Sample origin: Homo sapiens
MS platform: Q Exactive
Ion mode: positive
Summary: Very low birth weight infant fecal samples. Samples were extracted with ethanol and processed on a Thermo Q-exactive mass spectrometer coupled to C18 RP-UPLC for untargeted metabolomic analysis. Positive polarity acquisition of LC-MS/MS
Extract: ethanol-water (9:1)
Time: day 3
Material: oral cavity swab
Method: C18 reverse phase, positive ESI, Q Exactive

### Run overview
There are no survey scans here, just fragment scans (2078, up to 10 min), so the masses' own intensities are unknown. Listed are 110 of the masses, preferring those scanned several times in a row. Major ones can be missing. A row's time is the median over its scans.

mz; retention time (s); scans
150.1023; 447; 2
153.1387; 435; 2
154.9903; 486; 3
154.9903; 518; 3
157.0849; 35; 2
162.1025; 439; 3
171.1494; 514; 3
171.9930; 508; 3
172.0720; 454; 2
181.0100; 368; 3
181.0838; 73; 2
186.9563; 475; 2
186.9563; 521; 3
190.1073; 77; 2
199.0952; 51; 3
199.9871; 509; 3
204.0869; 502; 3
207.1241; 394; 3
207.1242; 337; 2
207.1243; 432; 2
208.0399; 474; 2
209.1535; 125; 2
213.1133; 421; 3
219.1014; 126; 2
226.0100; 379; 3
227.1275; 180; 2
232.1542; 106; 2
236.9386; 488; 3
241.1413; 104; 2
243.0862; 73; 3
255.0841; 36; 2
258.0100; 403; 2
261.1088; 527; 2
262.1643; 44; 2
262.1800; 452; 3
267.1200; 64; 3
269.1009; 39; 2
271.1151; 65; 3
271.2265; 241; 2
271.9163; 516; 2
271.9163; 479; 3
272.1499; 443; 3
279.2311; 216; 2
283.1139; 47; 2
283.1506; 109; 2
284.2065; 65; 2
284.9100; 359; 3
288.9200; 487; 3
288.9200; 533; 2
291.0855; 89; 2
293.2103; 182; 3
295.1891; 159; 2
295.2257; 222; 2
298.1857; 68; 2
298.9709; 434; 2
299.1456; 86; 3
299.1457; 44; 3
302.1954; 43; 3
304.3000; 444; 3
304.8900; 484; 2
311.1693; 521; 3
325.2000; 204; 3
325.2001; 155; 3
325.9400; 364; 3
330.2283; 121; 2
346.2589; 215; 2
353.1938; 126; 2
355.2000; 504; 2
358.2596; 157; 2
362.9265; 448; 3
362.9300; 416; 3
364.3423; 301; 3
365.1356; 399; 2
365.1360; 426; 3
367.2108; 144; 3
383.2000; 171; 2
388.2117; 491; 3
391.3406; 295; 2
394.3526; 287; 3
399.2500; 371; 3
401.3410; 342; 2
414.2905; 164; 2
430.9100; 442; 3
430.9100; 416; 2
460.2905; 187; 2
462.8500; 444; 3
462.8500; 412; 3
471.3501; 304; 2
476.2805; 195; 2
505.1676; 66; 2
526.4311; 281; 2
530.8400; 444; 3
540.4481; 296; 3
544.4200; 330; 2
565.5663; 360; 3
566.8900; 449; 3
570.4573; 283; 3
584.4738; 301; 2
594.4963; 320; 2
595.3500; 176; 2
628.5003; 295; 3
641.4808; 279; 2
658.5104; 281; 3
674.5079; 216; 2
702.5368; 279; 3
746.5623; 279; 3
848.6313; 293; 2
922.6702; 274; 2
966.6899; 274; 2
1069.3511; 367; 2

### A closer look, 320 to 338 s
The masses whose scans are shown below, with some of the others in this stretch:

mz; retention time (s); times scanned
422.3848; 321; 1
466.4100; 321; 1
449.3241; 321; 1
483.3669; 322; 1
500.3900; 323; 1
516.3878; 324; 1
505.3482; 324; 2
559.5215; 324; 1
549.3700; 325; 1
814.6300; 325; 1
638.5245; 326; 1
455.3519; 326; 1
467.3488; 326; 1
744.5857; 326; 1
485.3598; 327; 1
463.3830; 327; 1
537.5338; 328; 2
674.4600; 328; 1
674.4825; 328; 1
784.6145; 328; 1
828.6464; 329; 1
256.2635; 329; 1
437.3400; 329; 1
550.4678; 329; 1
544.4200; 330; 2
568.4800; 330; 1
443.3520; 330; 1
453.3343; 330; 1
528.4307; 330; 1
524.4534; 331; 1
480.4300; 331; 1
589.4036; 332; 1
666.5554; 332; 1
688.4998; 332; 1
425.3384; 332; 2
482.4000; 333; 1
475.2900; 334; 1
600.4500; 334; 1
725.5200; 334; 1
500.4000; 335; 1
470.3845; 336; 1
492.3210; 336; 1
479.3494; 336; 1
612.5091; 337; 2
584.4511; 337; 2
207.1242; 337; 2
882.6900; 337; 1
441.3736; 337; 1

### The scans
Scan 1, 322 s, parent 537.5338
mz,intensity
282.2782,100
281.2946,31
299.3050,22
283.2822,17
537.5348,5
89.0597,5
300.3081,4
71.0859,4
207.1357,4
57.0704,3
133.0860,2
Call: Tentatively N-[2-(hexadecanoylamino)ethyl]hexadecanamide, CCCCCCCCCCCCCCCC(=O)NCCNC(=O)CCCCCCCCCCCCCCC or a related isomer (C34H68N2O2, [M+H]+). Class: Fatty Acyls.
Peak formulas, by exact mass: 281.2946 C18H37N2+; 282.2782 C18H36NO+; 299.3050 C18H39N2O+; 537.5348 C34H69N2O2+ (precursor)

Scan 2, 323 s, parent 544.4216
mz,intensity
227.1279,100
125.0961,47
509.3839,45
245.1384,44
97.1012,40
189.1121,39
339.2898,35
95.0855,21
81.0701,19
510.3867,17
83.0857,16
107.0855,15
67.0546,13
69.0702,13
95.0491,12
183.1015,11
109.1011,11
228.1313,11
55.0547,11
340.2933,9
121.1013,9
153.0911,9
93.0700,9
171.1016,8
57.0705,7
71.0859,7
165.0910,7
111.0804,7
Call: Tentative composition C30H58NO7+.
Peak formulas, by exact mass: 55.0547 C4H7+; 57.0705 C4H9+; 67.0546 C5H7+; 69.0702 C5H9+; 71.0859 C5H11+; 81.0701 C6H9+; 83.0857 C6H11+; 93.0700 C7H9+; 95.0491 C6H7O+; 95.0855 C7H11+; 97.1012 C7H13+; 107.0855 C8H11+; 109.1011 C8H13+; 111.0804 C7H11O+; 121.1013 C9H13+; 125.0961 C8H13O+; 153.0911 C9H13O2+; 165.0910 C10H13O2+; 171.1016 C9H15O3+; 183.1015 C10H15O3+; 189.1121 C9H17O4+; 227.1279 C12H19O4+; 245.1384 C12H21O5+; 339.2898 C21H39O3+; 509.3839 C30H53O6+ (H2O + NH3 lost)

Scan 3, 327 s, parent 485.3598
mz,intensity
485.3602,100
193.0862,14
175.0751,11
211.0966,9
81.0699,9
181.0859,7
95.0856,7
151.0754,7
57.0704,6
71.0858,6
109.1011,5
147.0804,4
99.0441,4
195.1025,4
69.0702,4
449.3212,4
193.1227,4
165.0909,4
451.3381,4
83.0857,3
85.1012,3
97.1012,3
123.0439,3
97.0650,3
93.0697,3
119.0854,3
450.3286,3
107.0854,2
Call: Likely formula C29H50O4 ([M+Na]+, ion C29H50NaO4+). Another ion of the same compound would help confirm this.
Peak formulas, by exact mass: 57.0704 C4H9+; 69.0702 C5H9+; 71.0858 C5H11+; 81.0699 C6H9+; 83.0857 C6H11+; 85.1012 C6H13+; 93.0697 C7H9+; 95.0856 C7H11+; 97.0650 C6H9O+; 97.1012 C7H13+; 99.0441 C5H7O2+; 107.0854 C8H11+; 109.1011 C8H13+; 119.0854 C9H11+; 123.0439 C7H7O2+; 147.0804 C10H11O+; 151.0754 C9H11O2+; 165.0909 C10H13O2+; 175.0751 C11H11O2+; 181.0859 C10H13O3+; 193.0862 C11H13O3+; 193.1227 C12H17O2+; 195.1025 C11H15O3+; 211.0966 C11H15O4+; 485.3602 C29H50NaO4+ (precursor)

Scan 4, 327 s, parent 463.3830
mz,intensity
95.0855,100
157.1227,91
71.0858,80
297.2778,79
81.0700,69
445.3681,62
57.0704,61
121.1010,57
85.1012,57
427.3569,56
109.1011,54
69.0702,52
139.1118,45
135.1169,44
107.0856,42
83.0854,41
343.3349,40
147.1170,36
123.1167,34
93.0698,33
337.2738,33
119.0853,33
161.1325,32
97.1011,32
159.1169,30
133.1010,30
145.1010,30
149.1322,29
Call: Fragments with one fitting formula: 161.1325 C12H17+, 159.1169 C12H15+, 157.1227 C9H17O2+, 149.1322 C11H17+, 147.1170 C11H15+, 145.1010 C11H13+, 135.1169 C10H15+, 133.1010 C10H13+, 123.1167 C9H15+, 121.1010 C9H13+, 119.0853 C9H11+, 109.1011 C8H13+, 107.0856 C8H11+, 97.1011 C7H13+, 95.0855 C7H11+, 93.0698 C7H9+, 85.1012 C6H13+, 83.0854 C6H11+, 81.0700 C6H9+, 71.0858 C5H11+, 69.0702 C5H9+, 57.0704 C4H9+.

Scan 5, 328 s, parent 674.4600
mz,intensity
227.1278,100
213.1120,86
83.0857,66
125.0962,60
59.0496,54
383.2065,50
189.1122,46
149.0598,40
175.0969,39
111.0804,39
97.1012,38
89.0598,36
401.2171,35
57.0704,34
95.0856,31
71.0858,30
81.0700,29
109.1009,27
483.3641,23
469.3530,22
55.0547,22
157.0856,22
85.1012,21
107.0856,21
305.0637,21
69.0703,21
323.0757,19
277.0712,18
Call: Tentative composition C39H64NO8+. This spectrum alone may not be enough to confirm it.
Peak formulas, by exact mass: 55.0547 C4H7+; 57.0704 C4H9+; 59.0496 C3H7O+; 69.0703 C5H9+; 71.0858 C5H11+; 81.0700 C6H9+; 83.0857 C6H11+; 85.1012 C6H13+; 95.0856 C7H11+; 97.1012 C7H13+; 107.0856 C8H11+; 109.1009 C8H13+; 111.0804 C7H11O+; 125.0962 C8H13O+; 149.0598 C9H9O2+; 157.0856 C8H13O3+; 175.0969 C8H15O4+; 189.1122 C9H17O4+; 213.1120 C11H17O4+; 227.1278 C12H19O4+; 277.0712 C14H13O6+; 305.0637 C15H13O7+; 323.0757 C15H15O8+; 383.2065 C20H31O7+; 401.2171 C20H33O8+; 469.3530 C27H49O6+
Chance of each structure for C39H60O8 [M+NH4]+: 36% CC(C)(C)c1cc(CCC(=O)OCC(CO)(CO)COC(=O)CCc2cc(C(C)(C)C)c(O)c(C(C)(C)C)c2)cc(C(C)(C)C)c1O; 64% not listed

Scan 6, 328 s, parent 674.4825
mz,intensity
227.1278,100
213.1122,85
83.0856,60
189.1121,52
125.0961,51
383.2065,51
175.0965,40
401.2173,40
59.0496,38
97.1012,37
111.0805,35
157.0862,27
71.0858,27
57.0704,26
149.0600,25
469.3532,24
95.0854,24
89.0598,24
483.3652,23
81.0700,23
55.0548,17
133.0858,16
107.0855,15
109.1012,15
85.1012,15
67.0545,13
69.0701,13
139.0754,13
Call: Tentative composition C36H68NO10+.
Peak formulas, by exact mass: 55.0548 C4H7+; 57.0704 C4H9+; 59.0496 C3H7O+; 67.0545 C5H7+; 69.0701 C5H9+; 71.0858 C5H11+; 81.0700 C6H9+; 83.0856 C6H11+; 85.1012 C6H13+; 95.0854 C7H11+; 97.1012 C7H13+; 107.0855 C8H11+; 109.1012 C8H13+; 111.0805 C7H11O+; 125.0961 C8H13O+; 139.0754 C8H11O2+; 149.0600 C9H9O2+; 157.0862 C8H13O3+; 175.0965 C8H15O4+; 189.1121 C9H17O4+; 213.1122 C11H17O4+; 227.1278 C12H19O4+; 401.2173 C20H33O8+; 469.3532 C27H49O6+; 483.3652 C28H51O6+ (C8H17NO4 lost)

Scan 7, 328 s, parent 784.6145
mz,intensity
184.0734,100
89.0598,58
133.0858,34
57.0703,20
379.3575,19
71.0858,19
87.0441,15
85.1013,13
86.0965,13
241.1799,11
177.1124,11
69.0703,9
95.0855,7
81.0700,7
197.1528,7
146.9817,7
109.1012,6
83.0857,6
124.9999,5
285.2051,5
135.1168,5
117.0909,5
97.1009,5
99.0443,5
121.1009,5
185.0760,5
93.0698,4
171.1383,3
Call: Fragments with one fitting formula: 109.1012 C8H13+, 95.0855 C7H11+, 89.0598 C4H9O2+, 87.0441 C4H7O2+, 86.0965 C5H12N+, 85.1013 C6H13+, 83.0857 C6H11+, 81.0700 C6H9+, 71.0858 C5H11+, 69.0703 C5H9+, 57.0703 C4H9+. Often a marker: 89.0598 (polyethylene glycol unit); isomers are possible.

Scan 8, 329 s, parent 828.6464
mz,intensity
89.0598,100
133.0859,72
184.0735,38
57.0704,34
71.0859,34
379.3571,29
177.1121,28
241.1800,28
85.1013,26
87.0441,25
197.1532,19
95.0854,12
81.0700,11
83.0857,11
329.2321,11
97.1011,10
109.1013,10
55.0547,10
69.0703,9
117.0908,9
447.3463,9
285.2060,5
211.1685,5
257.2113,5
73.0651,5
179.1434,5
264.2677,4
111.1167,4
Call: Fragments with one fitting formula: 109.1013 C8H13+, 97.1011 C7H13+, 95.0854 C7H11+, 89.0598 C4H9O2+, 87.0441 C4H7O2+, 85.1013 C6H13+, 83.0857 C6H11+, 81.0700 C6H9+, 73.0651 C4H9O+, 71.0859 C5H11+, 69.0703 C5H9+, 57.0704 C4H9+, 55.0547 C4H7+. Often a marker: 89.0598 (polyethylene glycol unit); isomers are possible.

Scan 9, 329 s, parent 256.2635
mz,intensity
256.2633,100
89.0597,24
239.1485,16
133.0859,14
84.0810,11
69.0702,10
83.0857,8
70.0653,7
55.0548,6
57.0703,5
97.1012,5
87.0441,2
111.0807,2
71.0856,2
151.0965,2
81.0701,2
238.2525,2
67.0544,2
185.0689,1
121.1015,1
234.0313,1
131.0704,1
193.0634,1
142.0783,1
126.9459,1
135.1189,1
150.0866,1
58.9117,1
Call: Tentative composition C16H34NO+.

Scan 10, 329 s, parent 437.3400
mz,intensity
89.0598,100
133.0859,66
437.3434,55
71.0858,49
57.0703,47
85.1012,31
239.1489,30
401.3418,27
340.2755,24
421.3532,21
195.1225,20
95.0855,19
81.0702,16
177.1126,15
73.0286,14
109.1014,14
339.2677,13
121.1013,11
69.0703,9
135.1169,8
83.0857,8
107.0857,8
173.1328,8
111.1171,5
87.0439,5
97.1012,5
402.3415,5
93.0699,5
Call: Tentative composition C30H45O2+. Another ion of the same compound would help confirm this.
Peak formulas, by exact mass: 57.0703 C4H9+; 69.0703 C5H9+; 71.0858 C5H11+; 73.0286 C3H5O2+; 81.0702 C6H9+; 83.0857 C6H11+; 85.1012 C6H13+; 87.0439 C4H7O2+; 93.0699 C7H9+; 95.0855 C7H11+; 97.1012 C7H13+; 107.0857 C8H11+; 109.1014 C8H13+; 111.1171 C8H15+; 121.1013 C9H13+; 135.1169 C10H15+; 173.1328 C13H17+; 339.2677 C24H35O+ (C6H10O lost); 340.2755 C24H36O+•; 437.3434 C30H45O2+ (precursor)

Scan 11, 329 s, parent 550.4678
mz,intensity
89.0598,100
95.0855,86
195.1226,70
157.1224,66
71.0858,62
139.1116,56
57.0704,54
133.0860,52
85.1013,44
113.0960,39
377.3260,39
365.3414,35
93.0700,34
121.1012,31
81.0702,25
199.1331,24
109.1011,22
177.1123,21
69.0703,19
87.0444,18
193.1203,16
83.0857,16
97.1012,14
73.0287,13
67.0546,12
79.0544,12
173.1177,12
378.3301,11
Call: Tentative composition C30H64NO7+. Another ion of the same compound would help confirm this.
Peak formulas, by exact mass: 57.0704 C4H9+; 67.0546 C5H7+; 69.0703 C5H9+; 71.0858 C5H11+; 73.0287 C3H5O2+; 79.0544 C6H7+; 81.0702 C6H9+; 83.0857 C6H11+; 85.1013 C6H13+; 87.0444 C4H7O2+; 93.0700 C7H9+; 95.0855 C7H11+; 97.1012 C7H13+; 109.1011 C8H13+; 113.0960 C7H13O+; 121.1012 C9H13+; 139.1116 C9H15O+; 157.1224 C9H17O2+; 173.1177 C9H17O3+; 195.1226 C8H19O5+; 199.1331 C11H19O3+; 377.3260 C21H45O5+ (C9H19NO2 lost)

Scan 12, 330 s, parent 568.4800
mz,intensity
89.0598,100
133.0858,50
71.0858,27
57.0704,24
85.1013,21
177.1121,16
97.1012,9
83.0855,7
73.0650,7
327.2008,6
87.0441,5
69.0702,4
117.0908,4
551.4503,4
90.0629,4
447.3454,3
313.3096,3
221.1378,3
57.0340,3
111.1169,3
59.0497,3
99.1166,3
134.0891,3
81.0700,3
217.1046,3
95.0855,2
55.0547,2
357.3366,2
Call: Tentatively CCCCCCCCCCCCCCCCOCCOCCOCCOCCOCCOCCOCCO or a related isomer (C30H62O8, [M+NH4]+). Class: Organooxygen compounds.
Peak formulas, by exact mass: 57.0704 C4H9+; 69.0702 C5H9+; 71.0858 C5H11+; 73.0650 C4H9O+; 83.0855 C6H11+; 85.1013 C6H13+; 87.0441 C4H7O2+; 97.1012 C7H13+; 117.0908 C6H13O2+; 327.2008 C14H31O8+; 551.4503 C30H63O8+ (NH3 lost)

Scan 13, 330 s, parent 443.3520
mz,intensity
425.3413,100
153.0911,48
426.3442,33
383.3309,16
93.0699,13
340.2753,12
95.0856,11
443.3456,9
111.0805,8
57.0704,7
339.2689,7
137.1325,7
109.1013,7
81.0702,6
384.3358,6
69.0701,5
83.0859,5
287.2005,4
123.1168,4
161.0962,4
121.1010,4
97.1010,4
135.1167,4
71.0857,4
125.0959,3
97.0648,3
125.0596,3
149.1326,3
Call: Likely formula C29H46O3 ([M+H]+, ion C29H47O3+).
Peak formulas, by exact mass: 57.0704 C4H9+; 69.0701 C5H9+; 81.0702 C6H9+; 83.0859 C6H11+; 93.0699 C7H9+; 95.0856 C7H11+; 97.1010 C7H13+; 109.1013 C8H13+; 111.0805 C7H11O+; 121.1010 C9H13+; 123.1168 C9H15+; 137.1325 C10H17+; 153.0911 C9H13O2+; 161.0962 C11H13O+; 287.2005 C19H27O2+ (C10H20O lost); 339.2689 C24H35O+ (C5H12O2 lost); 340.2753 C24H36O+•; 383.3309 C27H43O+ (C2H4O2 lost); 425.3413 C29H45O2+ (H2O lost)
Chance of each structure for C29H46O3 [M+H]+: 24% 7-Oxocholesteryl acetate, CC(=O)OC1CCC2(C)C(=CC(=O)C3C2CCC2(C)C(C(C)CCCC(C)C)CCC32)C1; 4% CC(=O)C1(O)CCC2(C)C(=CC(=O)C3C2CCC2(C)C(C(C)CCCC(C)C)CCC32)C1; 72% not listed

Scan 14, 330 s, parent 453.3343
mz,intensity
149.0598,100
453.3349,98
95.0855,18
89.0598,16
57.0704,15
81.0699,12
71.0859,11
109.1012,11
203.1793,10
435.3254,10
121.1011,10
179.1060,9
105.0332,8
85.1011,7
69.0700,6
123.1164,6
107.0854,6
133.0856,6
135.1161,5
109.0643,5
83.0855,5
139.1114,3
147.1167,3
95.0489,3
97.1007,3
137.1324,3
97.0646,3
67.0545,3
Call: Ion formula C30H45O3+; adduct and structure open. This scan alone may not settle the call.
Peak formulas, by exact mass: 57.0704 C4H9+; 69.0700 C5H9+; 71.0859 C5H11+; 81.0699 C6H9+; 83.0855 C6H11+; 85.1011 C6H13+; 95.0855 C7H11+; 105.0332 C7H5O+; 107.0854 C8H11+; 109.0643 C7H9O+; 109.1012 C8H13+; 121.1011 C9H13+; 123.1164 C9H15+; 135.1161 C10H15+; 149.0598 C9H9O2+; 179.1060 C11H15O2+; 203.1793 C15H23+; 435.3254 C30H43O2+ (H2O lost); 453.3349 C30H45O3+ (precursor)

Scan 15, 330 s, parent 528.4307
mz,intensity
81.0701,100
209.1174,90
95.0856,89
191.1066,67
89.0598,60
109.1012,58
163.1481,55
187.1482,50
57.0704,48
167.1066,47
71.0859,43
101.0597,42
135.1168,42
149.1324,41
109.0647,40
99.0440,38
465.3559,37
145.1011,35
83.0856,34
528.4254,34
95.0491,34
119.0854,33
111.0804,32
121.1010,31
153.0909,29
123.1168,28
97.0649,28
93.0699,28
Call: Fragments with one fitting formula: 163.1481 C12H19+, 149.1324 C11H17+, 145.1011 C11H13+, 135.1168 C10H15+, 123.1168 C9H15+, 121.1010 C9H13+, 119.0854 C9H11+, 109.1012 C8H13+, 95.0856 C7H11+, 93.0699 C7H9+, 89.0598 C4H9O2+, 83.0856 C6H11+, 81.0701 C6H9+, 71.0859 C5H11+, 57.0704 C4H9+. Often a marker: 89.0598 (polyethylene glycol unit); isomers are possible.

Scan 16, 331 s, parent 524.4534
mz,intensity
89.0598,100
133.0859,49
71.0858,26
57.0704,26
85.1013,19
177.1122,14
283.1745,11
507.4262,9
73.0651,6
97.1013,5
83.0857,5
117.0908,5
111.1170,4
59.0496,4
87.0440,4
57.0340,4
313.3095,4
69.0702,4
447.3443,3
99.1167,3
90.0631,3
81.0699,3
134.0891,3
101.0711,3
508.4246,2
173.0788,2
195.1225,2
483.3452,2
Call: Tentatively CCCCCCCCCCCCCCCCOCCOCCOCCOCCOCCOCCO or a related isomer (C28H58O7, [M+NH4]+).
Peak formulas, by exact mass: 57.0340 C3H5O+; 57.0704 C4H9+; 59.0496 C3H7O+; 71.0858 C5H11+; 73.0651 C4H9O+; 83.0857 C6H11+; 85.1013 C6H13+; 87.0440 C4H7O2+; 97.1013 C7H13+; 111.1170 C8H15+; 117.0908 C6H13O2+; 283.1745 C12H27O7+; 507.4262 C28H59O7+ (NH3 lost)

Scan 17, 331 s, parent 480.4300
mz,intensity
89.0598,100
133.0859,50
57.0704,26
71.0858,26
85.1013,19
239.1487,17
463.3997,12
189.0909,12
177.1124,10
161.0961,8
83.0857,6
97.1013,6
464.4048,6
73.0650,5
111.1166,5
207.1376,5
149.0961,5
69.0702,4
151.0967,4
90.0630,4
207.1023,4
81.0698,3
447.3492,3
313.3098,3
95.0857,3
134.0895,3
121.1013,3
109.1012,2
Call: Fragments with one fitting formula: 97.1013 C7H13+, 89.0598 C4H9O2+, 85.1013 C6H13+, 83.0857 C6H11+, 73.0650 C4H9O+, 71.0858 C5H11+, 57.0704 C4H9+. Often a marker: 89.0598 (polyethylene glycol unit); isomers are possible.

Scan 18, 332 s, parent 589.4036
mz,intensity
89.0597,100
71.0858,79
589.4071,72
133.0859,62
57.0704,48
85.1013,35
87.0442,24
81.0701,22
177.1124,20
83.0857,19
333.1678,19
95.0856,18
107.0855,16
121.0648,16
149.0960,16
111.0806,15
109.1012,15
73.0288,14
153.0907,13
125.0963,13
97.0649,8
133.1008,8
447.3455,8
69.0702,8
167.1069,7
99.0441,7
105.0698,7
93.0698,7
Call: Tentative composition C33H58NaO7+. This scan alone may not settle the call.
Peak formulas, by exact mass: 57.0704 C4H9+; 69.0702 C5H9+; 71.0858 C5H11+; 73.0288 C3H5O2+; 81.0701 C6H9+; 83.0857 C6H11+; 85.1013 C6H13+; 87.0442 C4H7O2+; 93.0698 C7H9+; 95.0856 C7H11+; 97.0649 C6H9O+; 99.0441 C5H7O2+; 105.0698 C8H9+; 107.0855 C8H11+; 109.1012 C8H13+; 111.0806 C7H11O+; 121.0648 C8H9O+; 125.0963 C8H13O+; 133.1008 C10H13+; 149.0960 C10H13O+; 153.0907 C9H13O2+; 167.1069 C10H15O2+; 333.1678 C17H26NaO5+; 589.4071 C33H58NaO7+ (precursor)

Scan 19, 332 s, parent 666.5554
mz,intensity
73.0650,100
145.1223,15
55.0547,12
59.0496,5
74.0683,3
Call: Fragments with one fitting formula: 73.0650 C4H9O+, 59.0496 C3H7O+, 55.0547 C4H7+.

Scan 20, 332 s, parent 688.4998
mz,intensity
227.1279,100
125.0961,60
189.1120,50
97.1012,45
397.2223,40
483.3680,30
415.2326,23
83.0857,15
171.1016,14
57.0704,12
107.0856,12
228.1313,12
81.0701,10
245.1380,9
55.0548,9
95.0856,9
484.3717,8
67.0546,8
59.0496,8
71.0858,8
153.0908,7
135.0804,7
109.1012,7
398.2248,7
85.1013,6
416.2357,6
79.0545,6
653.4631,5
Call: Tentative composition C37H70NO10+.
Peak formulas, by exact mass: 55.0548 C4H7+; 57.0704 C4H9+; 59.0496 C3H7O+; 67.0546 C5H7+; 71.0858 C5H11+; 79.0545 C6H7+; 81.0701 C6H9+; 83.0857 C6H11+; 85.1013 C6H13+; 95.0856 C7H11+; 97.1012 C7H13+; 107.0856 C8H11+; 109.1012 C8H13+; 125.0961 C8H13O+; 135.0804 C9H11O+; 153.0908 C9H13O2+; 171.1016 C9H15O3+; 189.1120 C9H17O4+; 227.1279 C12H19O4+; 245.1380 C12H21O5+; 415.2326 C21H35O8+; 483.3680 C28H51O6+; 653.4631 C37H65O9+ (H2O + NH3 lost)

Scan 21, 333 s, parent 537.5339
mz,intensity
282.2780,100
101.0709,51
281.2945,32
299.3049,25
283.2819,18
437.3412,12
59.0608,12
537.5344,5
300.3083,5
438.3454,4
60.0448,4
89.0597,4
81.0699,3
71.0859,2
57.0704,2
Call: Tentatively N-[2-(hexadecanoylamino)ethyl]hexadecanamide, CCCCCCCCCCCCCCCC(=O)NCCNC(=O)CCCCCCCCCCCCCCC or a related isomer (C34H68N2O2, [M+H]+). Class: Fatty Acyls.
Peak formulas, by exact mass: 59.0608 C2H7N2+; 101.0709 C4H9N2O+; 281.2945 C18H37N2+; 282.2780 C18H36NO+; 299.3049 C18H39N2O+; 537.5344 C34H69N2O2+ (precursor)

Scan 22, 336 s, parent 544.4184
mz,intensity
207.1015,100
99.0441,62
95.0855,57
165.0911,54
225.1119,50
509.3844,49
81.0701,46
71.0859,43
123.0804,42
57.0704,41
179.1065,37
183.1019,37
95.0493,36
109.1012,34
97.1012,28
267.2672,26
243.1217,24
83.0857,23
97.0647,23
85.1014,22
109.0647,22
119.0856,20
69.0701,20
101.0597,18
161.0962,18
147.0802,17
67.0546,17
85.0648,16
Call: Likely formula C30H54O7 ([M+NH4]+, ion C30H58NO7+).
Peak formulas, by exact mass: 57.0704 C4H9+; 67.0546 C5H7+; 69.0701 C5H9+; 71.0859 C5H11+; 81.0701 C6H9+; 83.0857 C6H11+; 85.0648 C5H9O+; 85.1014 C6H13+; 95.0493 C6H7O+; 95.0855 C7H11+; 97.0647 C6H9O+; 97.1012 C7H13+; 99.0441 C5H7O2+; 101.0597 C5H9O2+; 109.0647 C7H9O+; 109.1012 C8H13+; 119.0856 C9H11+; 123.0804 C8H11O+; 147.0802 C10H11O+; 161.0962 C11H13O+; 165.0911 C10H13O2+; 179.1065 C11H15O2+; 183.1019 C10H15O3+; 207.1015 C12H15O3+; 225.1119 C12H17O4+; 243.1217 C12H19O5+; 267.2672 C18H35O+; 509.3844 C30H53O6+ (H2O + NH3 lost)

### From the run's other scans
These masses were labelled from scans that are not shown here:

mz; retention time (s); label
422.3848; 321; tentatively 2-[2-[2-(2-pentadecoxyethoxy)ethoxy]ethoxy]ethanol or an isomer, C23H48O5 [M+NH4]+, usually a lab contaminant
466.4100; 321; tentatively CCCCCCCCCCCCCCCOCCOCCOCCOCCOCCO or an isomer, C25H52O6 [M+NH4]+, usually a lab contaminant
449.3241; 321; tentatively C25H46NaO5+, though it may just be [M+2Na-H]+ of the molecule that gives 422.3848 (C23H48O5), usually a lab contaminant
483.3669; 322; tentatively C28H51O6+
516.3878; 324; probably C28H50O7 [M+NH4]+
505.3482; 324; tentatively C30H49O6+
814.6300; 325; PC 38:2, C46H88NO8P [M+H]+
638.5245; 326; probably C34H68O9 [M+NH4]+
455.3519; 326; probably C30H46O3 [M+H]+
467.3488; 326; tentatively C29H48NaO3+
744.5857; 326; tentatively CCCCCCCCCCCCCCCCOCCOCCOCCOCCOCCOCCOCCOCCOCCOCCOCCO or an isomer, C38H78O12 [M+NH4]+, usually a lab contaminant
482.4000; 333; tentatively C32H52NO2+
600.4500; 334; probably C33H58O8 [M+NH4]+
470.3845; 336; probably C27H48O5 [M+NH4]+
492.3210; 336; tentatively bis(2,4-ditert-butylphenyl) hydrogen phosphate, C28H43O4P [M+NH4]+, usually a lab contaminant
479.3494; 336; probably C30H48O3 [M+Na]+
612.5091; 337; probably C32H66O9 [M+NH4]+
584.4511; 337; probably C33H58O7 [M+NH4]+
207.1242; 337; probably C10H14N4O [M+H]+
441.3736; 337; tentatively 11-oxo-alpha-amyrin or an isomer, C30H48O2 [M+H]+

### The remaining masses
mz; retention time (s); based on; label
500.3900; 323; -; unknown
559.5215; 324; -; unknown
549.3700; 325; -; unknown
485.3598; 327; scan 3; probably C29H50O4 [M+Na]+
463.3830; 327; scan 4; unknown
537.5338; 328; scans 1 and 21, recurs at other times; tentatively N-[2-(hexadecanoylamino)ethyl]hexadecanamide or an isomer, C34H68N2O2 [M+H]+, usually a lab contaminant (perhaps background, or a peak's tail)
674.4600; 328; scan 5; tentatively C39H64NO8+
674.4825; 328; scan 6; tentatively C36H68NO10+
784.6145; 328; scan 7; unknown
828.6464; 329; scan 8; unknown
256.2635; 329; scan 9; tentatively C16H34NO+
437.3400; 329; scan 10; tentatively C30H45O2+
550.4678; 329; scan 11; tentatively C30H64NO7+
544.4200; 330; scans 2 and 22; probably C30H54O7 [M+NH4]+
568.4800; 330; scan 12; tentatively CCCCCCCCCCCCCCCCOCCOCCOCCOCCOCCOCCOCCO or an isomer, C30H62O8 [M+NH4]+, usually a lab contaminant
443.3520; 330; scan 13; probably C29H46O3 [M+H]+
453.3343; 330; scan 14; probably C30H45O3+
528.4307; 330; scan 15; unknown
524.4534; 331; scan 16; tentatively CCCCCCCCCCCCCCCCOCCOCCOCCOCCOCCOCCO or an isomer, C28H58O7 [M+NH4]+, usually a lab contaminant
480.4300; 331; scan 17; unknown
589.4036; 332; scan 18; tentatively C33H58NaO7+
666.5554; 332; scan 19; unknown
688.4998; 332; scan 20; tentatively C37H70NO10+
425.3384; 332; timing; probably [M+H-H2O]+ of the molecule that gives 443.3520 (C29H46O3)
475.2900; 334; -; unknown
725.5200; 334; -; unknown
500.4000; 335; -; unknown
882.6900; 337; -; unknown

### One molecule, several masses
- At 330 s, 2 masses probably come from one molecule, C29H46O3: 443.3520 [M+H]+ and 425.3384 [M+H-H2O]+.